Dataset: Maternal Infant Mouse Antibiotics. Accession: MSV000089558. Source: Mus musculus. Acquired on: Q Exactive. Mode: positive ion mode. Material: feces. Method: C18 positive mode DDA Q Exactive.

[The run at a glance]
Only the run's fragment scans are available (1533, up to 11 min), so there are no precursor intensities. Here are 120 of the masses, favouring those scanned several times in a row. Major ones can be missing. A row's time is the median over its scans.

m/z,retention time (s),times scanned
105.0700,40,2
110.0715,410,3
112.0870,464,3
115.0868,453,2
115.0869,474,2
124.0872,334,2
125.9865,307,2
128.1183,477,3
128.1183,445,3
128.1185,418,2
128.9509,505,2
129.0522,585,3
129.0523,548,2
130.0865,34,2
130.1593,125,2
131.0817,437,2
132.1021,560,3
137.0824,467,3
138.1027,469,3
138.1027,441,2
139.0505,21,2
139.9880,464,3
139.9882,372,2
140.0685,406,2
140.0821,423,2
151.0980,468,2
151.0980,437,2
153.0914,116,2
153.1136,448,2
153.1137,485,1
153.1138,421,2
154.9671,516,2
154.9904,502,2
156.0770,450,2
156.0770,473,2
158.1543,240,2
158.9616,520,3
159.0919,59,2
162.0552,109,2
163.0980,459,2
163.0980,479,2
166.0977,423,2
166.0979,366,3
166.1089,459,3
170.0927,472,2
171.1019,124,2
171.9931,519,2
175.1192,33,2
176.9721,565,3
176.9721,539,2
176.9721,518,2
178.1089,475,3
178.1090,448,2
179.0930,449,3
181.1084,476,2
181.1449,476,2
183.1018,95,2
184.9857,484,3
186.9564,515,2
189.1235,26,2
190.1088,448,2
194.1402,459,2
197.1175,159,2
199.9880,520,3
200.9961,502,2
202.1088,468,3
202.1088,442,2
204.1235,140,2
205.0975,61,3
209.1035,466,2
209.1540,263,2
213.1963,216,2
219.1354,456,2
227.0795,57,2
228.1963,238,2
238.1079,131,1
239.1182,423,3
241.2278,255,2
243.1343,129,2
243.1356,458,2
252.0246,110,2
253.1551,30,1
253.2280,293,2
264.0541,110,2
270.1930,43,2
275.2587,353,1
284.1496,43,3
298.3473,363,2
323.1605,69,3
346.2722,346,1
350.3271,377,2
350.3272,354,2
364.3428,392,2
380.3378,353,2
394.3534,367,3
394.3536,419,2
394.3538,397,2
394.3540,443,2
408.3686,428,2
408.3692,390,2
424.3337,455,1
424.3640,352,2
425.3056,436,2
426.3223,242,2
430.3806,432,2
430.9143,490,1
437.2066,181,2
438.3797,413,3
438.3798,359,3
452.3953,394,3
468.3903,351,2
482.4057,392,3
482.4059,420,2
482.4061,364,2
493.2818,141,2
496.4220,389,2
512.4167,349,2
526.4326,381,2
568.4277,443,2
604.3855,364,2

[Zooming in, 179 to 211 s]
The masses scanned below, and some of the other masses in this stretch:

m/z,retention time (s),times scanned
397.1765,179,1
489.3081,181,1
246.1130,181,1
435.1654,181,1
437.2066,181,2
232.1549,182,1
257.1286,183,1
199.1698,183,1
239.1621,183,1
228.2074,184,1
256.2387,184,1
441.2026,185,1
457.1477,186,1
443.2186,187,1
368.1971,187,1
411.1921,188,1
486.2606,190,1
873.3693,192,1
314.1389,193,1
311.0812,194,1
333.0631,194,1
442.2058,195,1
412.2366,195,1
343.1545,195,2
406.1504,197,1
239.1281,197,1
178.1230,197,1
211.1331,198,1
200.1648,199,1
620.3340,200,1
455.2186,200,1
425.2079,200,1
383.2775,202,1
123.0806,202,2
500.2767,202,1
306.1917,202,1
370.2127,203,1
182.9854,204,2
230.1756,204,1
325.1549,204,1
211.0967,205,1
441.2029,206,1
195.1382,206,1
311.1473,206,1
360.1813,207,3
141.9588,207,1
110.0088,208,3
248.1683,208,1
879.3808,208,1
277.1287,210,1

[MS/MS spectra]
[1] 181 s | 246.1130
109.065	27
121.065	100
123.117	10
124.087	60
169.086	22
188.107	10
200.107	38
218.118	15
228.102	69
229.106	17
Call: The ion is C14H16NO3+. Confidence 0.94.
Fragment ions:
m/z 109.065 C7H9O+
m/z 121.065 C8H9O+
m/z 169.086 C9H13O3+ (C5H3N lost)
m/z 188.107 C12H14NO+ (C2H2O2 lost)
m/z 200.107 C13H14NO+ (CH2O2 lost)
m/z 218.118 C13H16NO2+ (CO lost)
m/z 228.102 C14H14NO2+ (H2O lost)

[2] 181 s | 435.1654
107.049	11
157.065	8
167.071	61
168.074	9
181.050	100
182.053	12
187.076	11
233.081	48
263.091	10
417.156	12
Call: Tentatively Ciwujiatone, COc1cc(C(=O)C2COC(c3cc(OC)c(O)c(OC)c3)C2CO)cc(OC)c1O (C22H26O9, [M+H]+). Confidence 0.61. Class: Furanoid lignans.
Fragment ions:
m/z 107.049 C7H7O+
m/z 157.065 C11H9O+
m/z 167.071 C9H11O3+
m/z 181.050 C9H9O4+
m/z 187.076 C12H11O2+
m/z 233.081 C13H13O4+
m/z 263.091 C14H15O5+
m/z 417.156 C22H25O8+ (H2O lost)
Ranked candidates for C22H26O9 [M+H]+:
Ciwujiatone, COc1cc(C(=O)C2COC(c3cc(OC)c(O)c(OC)c3)C2CO)cc(OC)c1O (0.61)
none of these (0.39)

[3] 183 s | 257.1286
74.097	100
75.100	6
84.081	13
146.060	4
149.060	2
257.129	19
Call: The ion is C15H17N2O2+. This scan alone may not settle the call.

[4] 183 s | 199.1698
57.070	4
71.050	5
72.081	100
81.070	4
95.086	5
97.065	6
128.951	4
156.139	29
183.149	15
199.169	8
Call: C12H23O2+; most likely C12H22O2 as [M+H]+. No structure assigned. Much of the strong signal is not assigned to this ion.

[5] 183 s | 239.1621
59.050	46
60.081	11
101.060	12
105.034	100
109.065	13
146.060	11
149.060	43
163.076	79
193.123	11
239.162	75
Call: The ion is C12H24NaO3+. This ion alone may not settle the call.

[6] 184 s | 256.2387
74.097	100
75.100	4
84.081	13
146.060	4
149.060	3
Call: Formula candidates: C14H30N3O+ 0.75. Top candidate: [M+H]+ of C14H29N3O. If C14H30N3O+: assigned ions: 84.081 C5H10N+, 74.097 C4H12N+. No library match.

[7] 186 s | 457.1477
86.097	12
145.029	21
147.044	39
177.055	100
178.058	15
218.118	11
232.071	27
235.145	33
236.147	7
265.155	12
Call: Elutes with scan 2, and the two masses fit one molecule, C22H26O9, as [M+H]+ there and [M+Na]+ here. From this scan alone: By mass alone: 86.097 C5H12N+. Formula: undetermined. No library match.

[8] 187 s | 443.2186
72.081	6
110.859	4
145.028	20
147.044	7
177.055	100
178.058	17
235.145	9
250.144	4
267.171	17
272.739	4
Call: The ion is C24H31N2O6+. Confidence 0.95. Class: Cinnamic acids and derivatives.
Fragment ions:
m/z 72.081 C4H10N+
m/z 145.028 C9H5O2+
m/z 147.044 C9H7O2+
m/z 177.055 C10H9O3+
m/z 235.145 C13H19N2O2+
m/z 267.171 C14H23N2O3+

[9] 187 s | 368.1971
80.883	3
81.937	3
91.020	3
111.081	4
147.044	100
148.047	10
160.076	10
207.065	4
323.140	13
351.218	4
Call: Precursor loses C2H7N to 323.140. Formula candidates: C21H26N3O3+ 0.67. Top candidate: [M+H]+ of C21H25N3O3. If C21H26N3O3+: peaks explained: 323.140 C19H19N2O3+, 160.076 C10H10NO+, 147.044 C9H7O2+, 111.081 C7H11O+. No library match.

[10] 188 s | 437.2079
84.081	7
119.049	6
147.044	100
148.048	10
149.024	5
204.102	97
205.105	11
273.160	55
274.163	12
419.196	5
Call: C25H29N2O5+; most likely C25H28N2O5 as [M+H]+. No structure assigned. Confidence 0.71.
Fragment ions:
m/z 84.081 C5H10N+
m/z 119.049 C8H7O+
m/z 147.044 C9H7O2+
m/z 149.024 C8H5O3+
m/z 204.102 C12H14NO2+
m/z 273.160 C16H21N2O2+

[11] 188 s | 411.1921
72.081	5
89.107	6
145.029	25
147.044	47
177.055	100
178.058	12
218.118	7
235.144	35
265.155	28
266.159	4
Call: [M+H]+ of C23H26N2O5, probably COc1cc(C=CC(=O)NCCCCNC(=O)C=Cc2ccc(O)cc2)ccc1O. Confidence 0.72. Class: Cinnamic acids and derivatives.
Fragment ions:
m/z 72.081 C4H10N+
m/z 89.107 C4H13N2+
m/z 145.029 C9H5O2+
m/z 147.044 C9H7O2+ coumaroyl acylium
m/z 177.055 C10H9O3+ feruloyl acylium
m/z 218.118 C13H16NO2+ from *CCCCNC(=O)C=Cc1ccc(O)cc1
m/z 235.144 C13H19N2O2+ from *NCCCCNC(=O)C=Cc1ccc(O)cc1
m/z 265.155 C14H21N2O3+
Ranked candidates for C23H26N2O5 [M+H]+:
COc1cc(C=CC(=O)NCCCCNC(=O)C=Cc2ccc(O)cc2)ccc1O (0.72)
Coumaroyl feruloylputrescine, COc1cc(C=CC(=O)N(CCCCN)C(=O)C=Cc2ccc(O)cc2)ccc1O (0.04)
none of these (0.24)

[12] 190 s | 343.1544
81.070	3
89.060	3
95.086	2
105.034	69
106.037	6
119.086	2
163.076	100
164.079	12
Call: Tentatively Di(propylene glycol) dibenzoate, CC(COCC(C)OC(=O)c1ccccc1)OC(=O)c1ccccc1 (C20H22O5, [M+H]+). Confidence 0.60. Class: Benzene and substituted derivatives.
Fragment ions:
m/z 105.034 C7H5O+
m/z 163.076 C10H11O2+
Ranked candidates for C20H22O5 [M+H]+:
Di(propylene glycol) dibenzoate, CC(COCC(C)OC(=O)c1ccccc1)OC(=O)c1ccccc1 (0.60)
2-(2-benzoyloxypropoxy)propyl benzoate, CC(COC(=O)c1ccccc1)OCC(C)OC(=O)c1ccccc1 (0.11)
3-(3-benzoyloxypropoxy)propyl benzoate, O=C(OCCCOCCCOC(=O)c1ccccc1)c1ccccc1 (0.10)
2-(1-benzoyloxypropan-2-yloxy)propyl benzoate, CC(COC(=O)c1ccccc1)OC(C)COC(=O)c1ccccc1 (0.09)
none of these (0.10)

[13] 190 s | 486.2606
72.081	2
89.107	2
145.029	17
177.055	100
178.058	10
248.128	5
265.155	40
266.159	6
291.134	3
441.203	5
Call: Tentative composition C26H36N3O6+. This ion alone may not settle the call. Confidence 0.68.
Fragment ions:
m/z 145.029 C9H5O2+
m/z 177.055 C10H9O3+
m/z 248.128 C14H18NO3+
m/z 265.155 C14H21N2O3+
m/z 441.203 C24H29N2O6+ (C2H7N lost)

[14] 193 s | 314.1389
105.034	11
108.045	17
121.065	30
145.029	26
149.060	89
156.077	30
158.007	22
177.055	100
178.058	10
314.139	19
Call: The ion is C18H20NO4+. Confidence 1.00.
Fragment ions:
m/z 105.034 C7H5O+
m/z 108.045 C6H6NO+
m/z 121.065 C8H9O+
m/z 145.029 C9H5O2+
m/z 149.060 C9H9O2+
m/z 177.055 C10H9O3+
m/z 314.139 C18H20NO4+ precursor

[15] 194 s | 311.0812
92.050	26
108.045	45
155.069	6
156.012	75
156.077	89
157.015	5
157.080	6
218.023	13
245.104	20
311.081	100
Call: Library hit: Sulfadimethoxine; C12H14N4O4S; [M+H]+; COc1cc(NS(=O)(=O)c2ccc(N)cc2)nc(OC)n1. Could also be Sulfadoxine (COc1ncnc(NS(=O)(=O)c2ccc(N)cc2)c1OC). Class: Benzenoids > Benzene and substituted derivatives.
Fragment ions:
m/z 92.050 C6H6N+
m/z 108.045 C6H6NO+
m/z 156.012 C6H6NO2S+
m/z 156.077 C6H10N3O2+
m/z 218.023 C6H8N3O4S+ (C6H7N lost)
m/z 245.104 C12H13N4O2+ (H2O2S lost)
m/z 311.081 C12H15N4O4S+ precursor

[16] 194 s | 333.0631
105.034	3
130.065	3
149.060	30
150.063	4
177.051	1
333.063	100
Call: Elutes with scan 15, and the two masses fit one molecule, C12H14N4O4S, as [M+H]+ there and [M+Na]+ here. [M+Na]+ of C12H14N4O4S, probably Sulfadimethoxine, COc1cc(NS(=O)(=O)c2ccc(N)cc2)nc(OC)n1. Confidence 0.74. Class: Benzene and substituted derivatives. This ion alone may not settle the call.
Fragment ions:
m/z 105.034 C7H5O+
m/z 130.065 C9H8N+
m/z 149.060 C9H9O2+
m/z 333.063 C12H14N4NaO4S+ precursor

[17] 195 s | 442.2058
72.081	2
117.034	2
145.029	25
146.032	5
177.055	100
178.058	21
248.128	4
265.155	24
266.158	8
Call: Tentatively Diferuloyl putrescine, COc1cc(C=CC(=O)NCCCCNC(=O)C=Cc2ccc(O)c(OC)c2)ccc1O (C24H28N2O6, [M+H]+). Confidence 0.52. Class: Cinnamic acids and derivatives. What was isolated is the M+1 isotope of that ion.

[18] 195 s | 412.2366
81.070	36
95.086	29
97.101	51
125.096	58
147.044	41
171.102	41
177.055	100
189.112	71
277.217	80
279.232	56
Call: Tentative composition C18H38NO7S+. This scan alone may not settle the call. Confidence 0.71.
Fragment ions:
m/z 81.070 C6H9+
m/z 95.086 C7H11+
m/z 97.101 C7H13+
m/z 125.096 C8H13O+
m/z 147.044 C9H7O2+
m/z 171.102 C9H15O3+
m/z 177.055 C10H9O3+
m/z 189.112 C9H17O4+

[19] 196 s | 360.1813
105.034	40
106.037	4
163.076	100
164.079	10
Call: Tentatively Di(propylene glycol) dibenzoate, CC(COCC(C)OC(=O)c1ccccc1)OC(=O)c1ccccc1 (C20H22O5, [M+NH4]+). Confidence 0.63. Class: Benzene and substituted derivatives.
Fragment ions:
m/z 105.034 C7H5O+
m/z 163.076 C10H11O2+
Ranked candidates for C20H22O5 [M+NH4]+:
Di(propylene glycol) dibenzoate, CC(COCC(C)OC(=O)c1ccccc1)OC(=O)c1ccccc1 (0.63)
2-(2-benzoyloxypropoxy)propyl benzoate, CC(COC(=O)c1ccccc1)OCC(C)OC(=O)c1ccccc1 (0.14)
2-(1-benzoyloxypropan-2-yloxy)propyl benzoate, CC(COC(=O)c1ccccc1)OC(C)COC(=O)c1ccccc1 (0.06)
3-(3-benzoyloxypropoxy)propyl benzoate, O=C(OCCCOCCCOC(=O)c1ccccc1)c1ccccc1 (0.04)
none of these (0.13)

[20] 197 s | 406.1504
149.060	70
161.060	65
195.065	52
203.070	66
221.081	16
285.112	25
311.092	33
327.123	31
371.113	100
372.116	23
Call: The ion is C20H24NO8+. Confidence 0.99.
Fragment ions:
m/z 149.060 C9H9O2+
m/z 161.060 C10H9O2+
m/z 195.065 C10H11O4+
m/z 203.070 C12H11O3+
m/z 221.081 C12H13O4+
m/z 285.112 C17H17O4+
m/z 311.092 C18H15O5+
m/z 327.123 C19H19O5+ (CH5NO3 lost)
m/z 371.113 C20H19O7+ (H2O + NH3 lost)

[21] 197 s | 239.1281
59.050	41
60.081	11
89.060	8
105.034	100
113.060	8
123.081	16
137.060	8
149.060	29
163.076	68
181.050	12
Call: Tentative composition C13H19O4+. Confidence 0.71.
Fragment ions:
m/z 59.050 C3H7O+
m/z 89.060 C4H9O2+
m/z 105.034 C7H5O+
m/z 113.060 C6H9O2+
m/z 123.081 C8H11O+
m/z 137.060 C8H9O2+
m/z 149.060 C9H9O2+ (C4H10O2 lost)
m/z 163.076 C10H11O2+ (C3H8O2 lost)
m/z 181.050 C9H9O4+ (C4H10 lost)

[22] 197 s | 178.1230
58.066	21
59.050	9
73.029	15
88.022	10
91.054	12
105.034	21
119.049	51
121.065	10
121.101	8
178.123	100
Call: Tentatively trimethyl(phenacyl)azanium, C[N+](C)(C)CC(=O)c1ccccc1 (C11H16NO, [M]+). Confidence 0.53.
Fragment ions:
m/z 58.066 C3H8N+
m/z 59.050 C3H7O+
m/z 91.054 C7H7+ (C4H9NO lost)
m/z 105.034 C7H5O+ (C4H11N lost)
m/z 119.049 C8H7O+ (C3H9N lost)
m/z 121.065 C8H9O+ (C3H7N lost)
m/z 121.101 C9H13+ (C2H3NO lost)
m/z 178.123 C11H16NO+ precursor
Ranked candidates for C11H16NO [M]+:
trimethyl(phenacyl)azanium, C[N+](C)(C)CC(=O)c1ccccc1 (0.53)
none of these (0.47)

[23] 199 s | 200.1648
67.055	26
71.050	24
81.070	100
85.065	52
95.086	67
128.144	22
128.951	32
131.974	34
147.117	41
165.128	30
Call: The ion is C11H22NO2+. Confidence 0.96.
Fragment ions:
m/z 67.055 C5H7+
m/z 71.050 C4H7O+
m/z 81.070 C6H9+
m/z 85.065 C5H9O+
m/z 95.086 C7H11+
m/z 147.117 C11H15+ (2 H2O + NH3 lost)
m/z 165.128 C11H17O+ (H2O + NH3 lost)

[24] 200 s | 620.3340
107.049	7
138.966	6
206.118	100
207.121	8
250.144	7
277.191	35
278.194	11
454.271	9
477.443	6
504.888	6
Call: Tentative composition C35H46N3O7+. This scan alone may not settle the call. Confidence 0.71.
Fragment ions:
m/z 107.049 C7H7O+
m/z 206.118 C12H16NO2+
m/z 250.144 C14H20NO3+
m/z 277.191 C16H25N2O2+
m/z 454.271 C26H36N3O4+

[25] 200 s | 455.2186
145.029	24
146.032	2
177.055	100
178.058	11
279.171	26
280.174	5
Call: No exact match. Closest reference: Diferuloyl putrescine, COc1cc(C=CC(=O)NCCCCNC(=O)C=Cc2ccc(O)c(OC)c2)ccc1O ([M+H]+ 441.2020), shifted by +14.0157 (+CH2). Formula C25H30N2O6, [M+H]+. Probably one more CH2 (methylated form or homolog); the site is not known. Treat the relationship as a lead only.
Fragment ions:
m/z 145.029 C9H5O2+
m/z 177.055 C10H9O3+
m/z 279.171 C15H23N2O3+

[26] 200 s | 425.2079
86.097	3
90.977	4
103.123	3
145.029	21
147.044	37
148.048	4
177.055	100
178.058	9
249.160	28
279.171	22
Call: C24H29N2O5+; most likely C24H28N2O5 as [M+H]+. No structure assigned. Confidence 0.99. Class: Cinnamic acids and derivatives.
Fragment ions:
m/z 145.029 C9H5O2+
m/z 147.044 C9H7O2+
m/z 177.055 C10H9O3+
m/z 249.160 C14H21N2O2+
m/z 279.171 C15H23N2O3+
Ranked candidates for C24H28N2O5 [M+H]+:
COc1cc(C=CC(=O)NCCCCCNC(=O)C=Cc2ccc(O)cc2)ccc1O (in silico) (0.22)
none of these (0.78)

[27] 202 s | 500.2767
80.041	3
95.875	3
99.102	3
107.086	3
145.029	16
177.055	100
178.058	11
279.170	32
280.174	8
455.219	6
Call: Tentative composition C27H38N3O6+. Confidence 0.66.
Fragment ions:
m/z 145.029 C9H5O2+
m/z 177.055 C10H9O3+
m/z 279.170 C15H23N2O3+
m/z 455.219 C25H31N2O6+ (C2H7N lost)

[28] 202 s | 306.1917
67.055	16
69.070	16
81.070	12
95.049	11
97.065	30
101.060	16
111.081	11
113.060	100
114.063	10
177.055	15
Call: C14H28NO6+; most likely C14H24O6 as [M+NH4]+. No structure assigned. Confidence 0.94.
Fragment ions:
m/z 67.055 C5H7+
m/z 69.070 C5H9+
m/z 81.070 C6H9+
m/z 95.049 C6H7O+
m/z 97.065 C6H9O+
m/z 101.060 C5H9O2+
m/z 111.081 C7H11O+
m/z 113.060 C6H9O2+

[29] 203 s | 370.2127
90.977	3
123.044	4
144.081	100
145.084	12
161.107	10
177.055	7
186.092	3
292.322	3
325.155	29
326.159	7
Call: Tentative composition C21H28N3O3+. Confidence 0.65.
Fragment ions:
m/z 123.044 C7H7O2+
m/z 144.081 C10H10N+
m/z 161.107 C10H13N2+
m/z 177.055 C10H9O3+
m/z 325.155 C19H21N2O3+ (C2H7N lost)

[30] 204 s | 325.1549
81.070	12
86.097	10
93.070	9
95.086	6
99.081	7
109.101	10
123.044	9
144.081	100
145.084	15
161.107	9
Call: C19H21N2O3+; most likely C19H20N2O3 as [M+H]+. No structure assigned. Confidence 0.91. Class: Indoles and derivatives.
Fragment ions:
m/z 81.070 C6H9+
m/z 86.097 C5H12N+
m/z 93.070 C7H9+
m/z 95.086 C7H11+
m/z 99.081 C6H11O+
m/z 109.101 C8H13+
m/z 123.044 C7H7O2+
m/z 144.081 C10H10N+
m/z 161.107 C10H13N2+
Ranked candidates for C19H20N2O3 [M+H]+:
O=C(CCc1ccc(O)c(O)c1)NCCc1c[nH]c2ccccc12 (in silico) (0.19)
O=C(CCc1ccc(O)c(O)c1)NCCc1cc2ccccc2[nH]1 (0.04)
none of these (0.77)

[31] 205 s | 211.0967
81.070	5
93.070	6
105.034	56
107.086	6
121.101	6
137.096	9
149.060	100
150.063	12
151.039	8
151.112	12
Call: Tentatively 2-(2-Hydroxyethoxy)ethyl benzoate, O=C(OCCOCCO)c1ccccc1 (C11H14O4, [M+H]+). Confidence 0.67. Class: Benzene and substituted derivatives.
Fragment ions:
m/z 81.070 C6H9+
m/z 93.070 C7H9+
m/z 105.034 C7H5O+
m/z 107.086 C8H11+
m/z 121.101 C9H13+ (C2H2O4 lost)
m/z 137.096 C9H13O+ (C2H2O3 lost)
m/z 149.060 C9H9O2+ (C2H6O2 lost)
m/z 151.039 C8H7O3+ (C3H8O lost)
Ranked candidates for C11H14O4 [M+H]+:
2-(2-Hydroxyethoxy)ethyl benzoate, O=C(OCCOCCO)c1ccccc1 (0.67)
none of these (0.33)

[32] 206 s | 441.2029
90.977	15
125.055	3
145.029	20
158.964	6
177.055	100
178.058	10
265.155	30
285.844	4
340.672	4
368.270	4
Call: [M+H]+ of C24H28N2O6, probably Diferuloyl putrescine, COc1cc(C=CC(=O)NCCCCNC(=O)C=Cc2ccc(O)c(OC)c2)ccc1O. Confidence 0.76. Class: Cinnamic acids and derivatives.
Fragment ions:
m/z 145.029 C9H5O2+
m/z 177.055 C10H9O3+ feruloyl acylium
m/z 265.155 C14H21N2O3+ from *NCCCCNC(=O)C=Cc1ccc(O)c(OC)c1
Ranked candidates for C24H28N2O6 [M+H]+:
Diferuloyl putrescine, COc1cc(C=CC(=O)NCCCCNC(=O)C=Cc2ccc(O)c(OC)c2)ccc1O (0.76)
none of these (0.24)

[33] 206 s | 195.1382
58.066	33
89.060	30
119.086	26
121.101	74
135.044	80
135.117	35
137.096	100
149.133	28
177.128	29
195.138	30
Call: Precursor loses H2O to 177.128, CH2O2 to 149.133, C2H4O2 to 135.117. By mass alone: 149.133 C11H17+, 137.096 C9H13O+, 135.117 C10H15+, 121.101 C9H13+, 119.086 C9H11+, 89.060 C4H9O2+, 58.066 C3H8N+. Possible markers: 89.060 (polyethylene glycol unit). Formula: undetermined. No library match.

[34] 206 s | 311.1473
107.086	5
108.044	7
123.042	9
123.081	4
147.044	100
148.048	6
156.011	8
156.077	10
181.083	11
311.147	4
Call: Elutes with scan 28, and the two masses fit one molecule, C14H24O6, as [M+NH4]+ there and [M+Na]+ here. So this ion is probably C14H24NaO6+.
Fragment ions:
m/z 107.086 C8H11+
m/z 123.042 C5H8NaO2+
m/z 123.081 C8H11O+
m/z 147.044 C9H7O2+
m/z 181.083 C8H14NaO3+
m/z 311.147 C14H24NaO6+ precursor

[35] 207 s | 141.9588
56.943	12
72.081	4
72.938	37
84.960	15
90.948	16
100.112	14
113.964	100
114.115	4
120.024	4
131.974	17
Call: Reads as inorganic or metal-containing ion. Confidence 0.80.

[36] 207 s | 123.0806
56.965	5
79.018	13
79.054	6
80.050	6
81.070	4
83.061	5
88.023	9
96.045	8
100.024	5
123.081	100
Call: C8H11O+; most likely C8H10O as [M+H]+. No structure assigned.

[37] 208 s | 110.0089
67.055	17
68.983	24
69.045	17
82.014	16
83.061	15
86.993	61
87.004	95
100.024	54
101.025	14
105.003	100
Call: Reads as magnesium adduct ion (MgC3H4NO2+). Confidence 0.96.

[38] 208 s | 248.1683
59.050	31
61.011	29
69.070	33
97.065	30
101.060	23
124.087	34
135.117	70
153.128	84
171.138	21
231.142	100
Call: The ion is C12H26NO2S+. This ion alone may not settle the call. Confidence 0.95.
Fragment ions:
m/z 59.050 C3H7O+
m/z 61.011 C2H5S+
m/z 69.070 C5H9+
m/z 97.065 C6H9O+
m/z 101.060 C5H9O2+
m/z 135.117 C10H15+
m/z 153.128 C10H17O+
m/z 171.138 C10H19O2+ (C2H7NS lost)
m/z 231.142 C12H23O2S+ (NH3 lost)

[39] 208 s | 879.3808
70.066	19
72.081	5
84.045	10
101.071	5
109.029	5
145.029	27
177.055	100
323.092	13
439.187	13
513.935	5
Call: By mass alone: 84.045 C4H6NO+, 70.066 C4H8N+. Possible markers: 70.066 (proline immonium). Formula: undetermined. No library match.

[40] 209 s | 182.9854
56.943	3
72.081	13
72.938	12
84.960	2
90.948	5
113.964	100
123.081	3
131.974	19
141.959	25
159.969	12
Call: Reads as inorganic or metal-containing ion. Confidence 0.80.

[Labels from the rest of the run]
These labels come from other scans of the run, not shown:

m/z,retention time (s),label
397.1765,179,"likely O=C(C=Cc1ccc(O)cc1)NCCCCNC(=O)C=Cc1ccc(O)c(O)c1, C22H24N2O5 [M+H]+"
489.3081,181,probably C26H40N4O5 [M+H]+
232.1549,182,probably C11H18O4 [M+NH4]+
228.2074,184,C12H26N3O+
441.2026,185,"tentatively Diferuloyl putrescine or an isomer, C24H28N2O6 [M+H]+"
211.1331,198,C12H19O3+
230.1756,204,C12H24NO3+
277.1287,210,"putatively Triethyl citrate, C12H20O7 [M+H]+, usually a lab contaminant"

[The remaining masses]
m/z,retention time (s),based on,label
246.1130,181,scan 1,C14H16NO3+
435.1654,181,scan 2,"tentatively Ciwujiatone, C22H26O9 [M+H]+"
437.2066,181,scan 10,probably C25H28N2O5 [M+H]+
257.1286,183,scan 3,probably C15H17N2O2+
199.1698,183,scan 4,probably C12H22O2 [M+H]+ (the spectrum may be mixed)
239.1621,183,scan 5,probably C12H24NaO3+
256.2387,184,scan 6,unassigned
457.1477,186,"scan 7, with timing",probably [M+Na]+ of the molecule that gives 435.1654 (tentatively Ciwujiatone)
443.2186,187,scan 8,C24H31N2O6+
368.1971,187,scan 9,unassigned
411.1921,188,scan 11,"likely COc1cc(C=CC(=O)NCCCCNC(=O)C=Cc2ccc(O)cc2)ccc1O, C23H26N2O5 [M+H]+"
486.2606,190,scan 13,tentatively C26H36N3O6+
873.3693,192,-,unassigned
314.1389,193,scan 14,C18H20NO4+
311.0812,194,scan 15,"putatively Sulfadimethoxine or an isomer, C12H14N4O4S [M+H]+, often an added standard"
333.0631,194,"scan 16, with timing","probably [M+Na]+ of the molecule that gives 311.0812 (putatively Sulfadimethoxine or an isomer), often an added standard"
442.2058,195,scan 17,perhaps an isotope peak of C24H29N2O6+
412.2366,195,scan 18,tentatively C18H38NO7S+
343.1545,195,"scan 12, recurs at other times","tentatively Di(propylene glycol) dibenzoate, C20H22O5 [M+H]+, usually a lab contaminant (perhaps background, or a peak's tail)"
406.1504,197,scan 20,C20H24NO8+
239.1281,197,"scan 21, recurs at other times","tentatively C13H19O4+ (perhaps background, or a peak's tail)"
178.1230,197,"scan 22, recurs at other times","tentatively trimethyl(phenacyl)azanium, C11H16NO [M]+ (perhaps background, or a peak's tail)"
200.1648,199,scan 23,C11H22NO2+
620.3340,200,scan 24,tentatively C35H46N3O7+
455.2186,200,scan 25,probably C25H30N2O6 [M+H]+
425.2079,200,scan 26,probably C24H28N2O5 [M+H]+
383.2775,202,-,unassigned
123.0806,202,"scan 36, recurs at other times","probably C8H10O [M+H]+ (perhaps background, or a peak's tail)"
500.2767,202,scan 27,tentatively C27H38N3O6+
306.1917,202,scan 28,probably C14H24O6 [M+NH4]+
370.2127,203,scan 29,tentatively C21H28N3O3+
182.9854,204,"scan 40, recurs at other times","probably an inorganic or metal-containing ion (perhaps background, or a peak's tail)"
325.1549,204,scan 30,probably C19H20N2O3 [M+H]+
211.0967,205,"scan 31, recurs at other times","tentatively 2-(2-Hydroxyethoxy)ethyl benzoate, C11H14O4 [M+H]+, usually a lab contaminant (perhaps background, or a peak's tail)"
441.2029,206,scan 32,"likely Diferuloyl putrescine, C24H28N2O6 [M+H]+"
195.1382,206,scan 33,unassigned
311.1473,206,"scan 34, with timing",probably [M+Na]+ of the molecule that gives 306.1917 (C14H24O6)
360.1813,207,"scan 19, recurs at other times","tentatively Di(propylene glycol) dibenzoate, C20H22O5 [M+NH4]+, usually a lab contaminant (perhaps background, or a peak's tail)"
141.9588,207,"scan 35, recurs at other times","probably an inorganic or metal-containing ion (perhaps background, or a peak's tail)"
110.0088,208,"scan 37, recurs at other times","probably a magnesium adduct ion (perhaps background, or a peak's tail)"
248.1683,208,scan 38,probably C12H26NO2S+
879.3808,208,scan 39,unassigned

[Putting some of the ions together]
- At 181 s, 2 masses probably come from one molecule, tentatively Ciwujiatone (C22H26O9): 435.1654 [M+H]+ and 457.1477 [M+Na]+.
- At 194 s, 2 masses probably come from one molecule, putatively Sulfadimethoxine or an isomer (C12H14N4O4S), often an added standard: 311.0812 [M+H]+ and 333.0631 [M+Na]+.
- At 202 s, 2 masses probably come from one molecule, C14H24O6: 306.1917 [M+NH4]+ and 311.1473 [M+Na]+.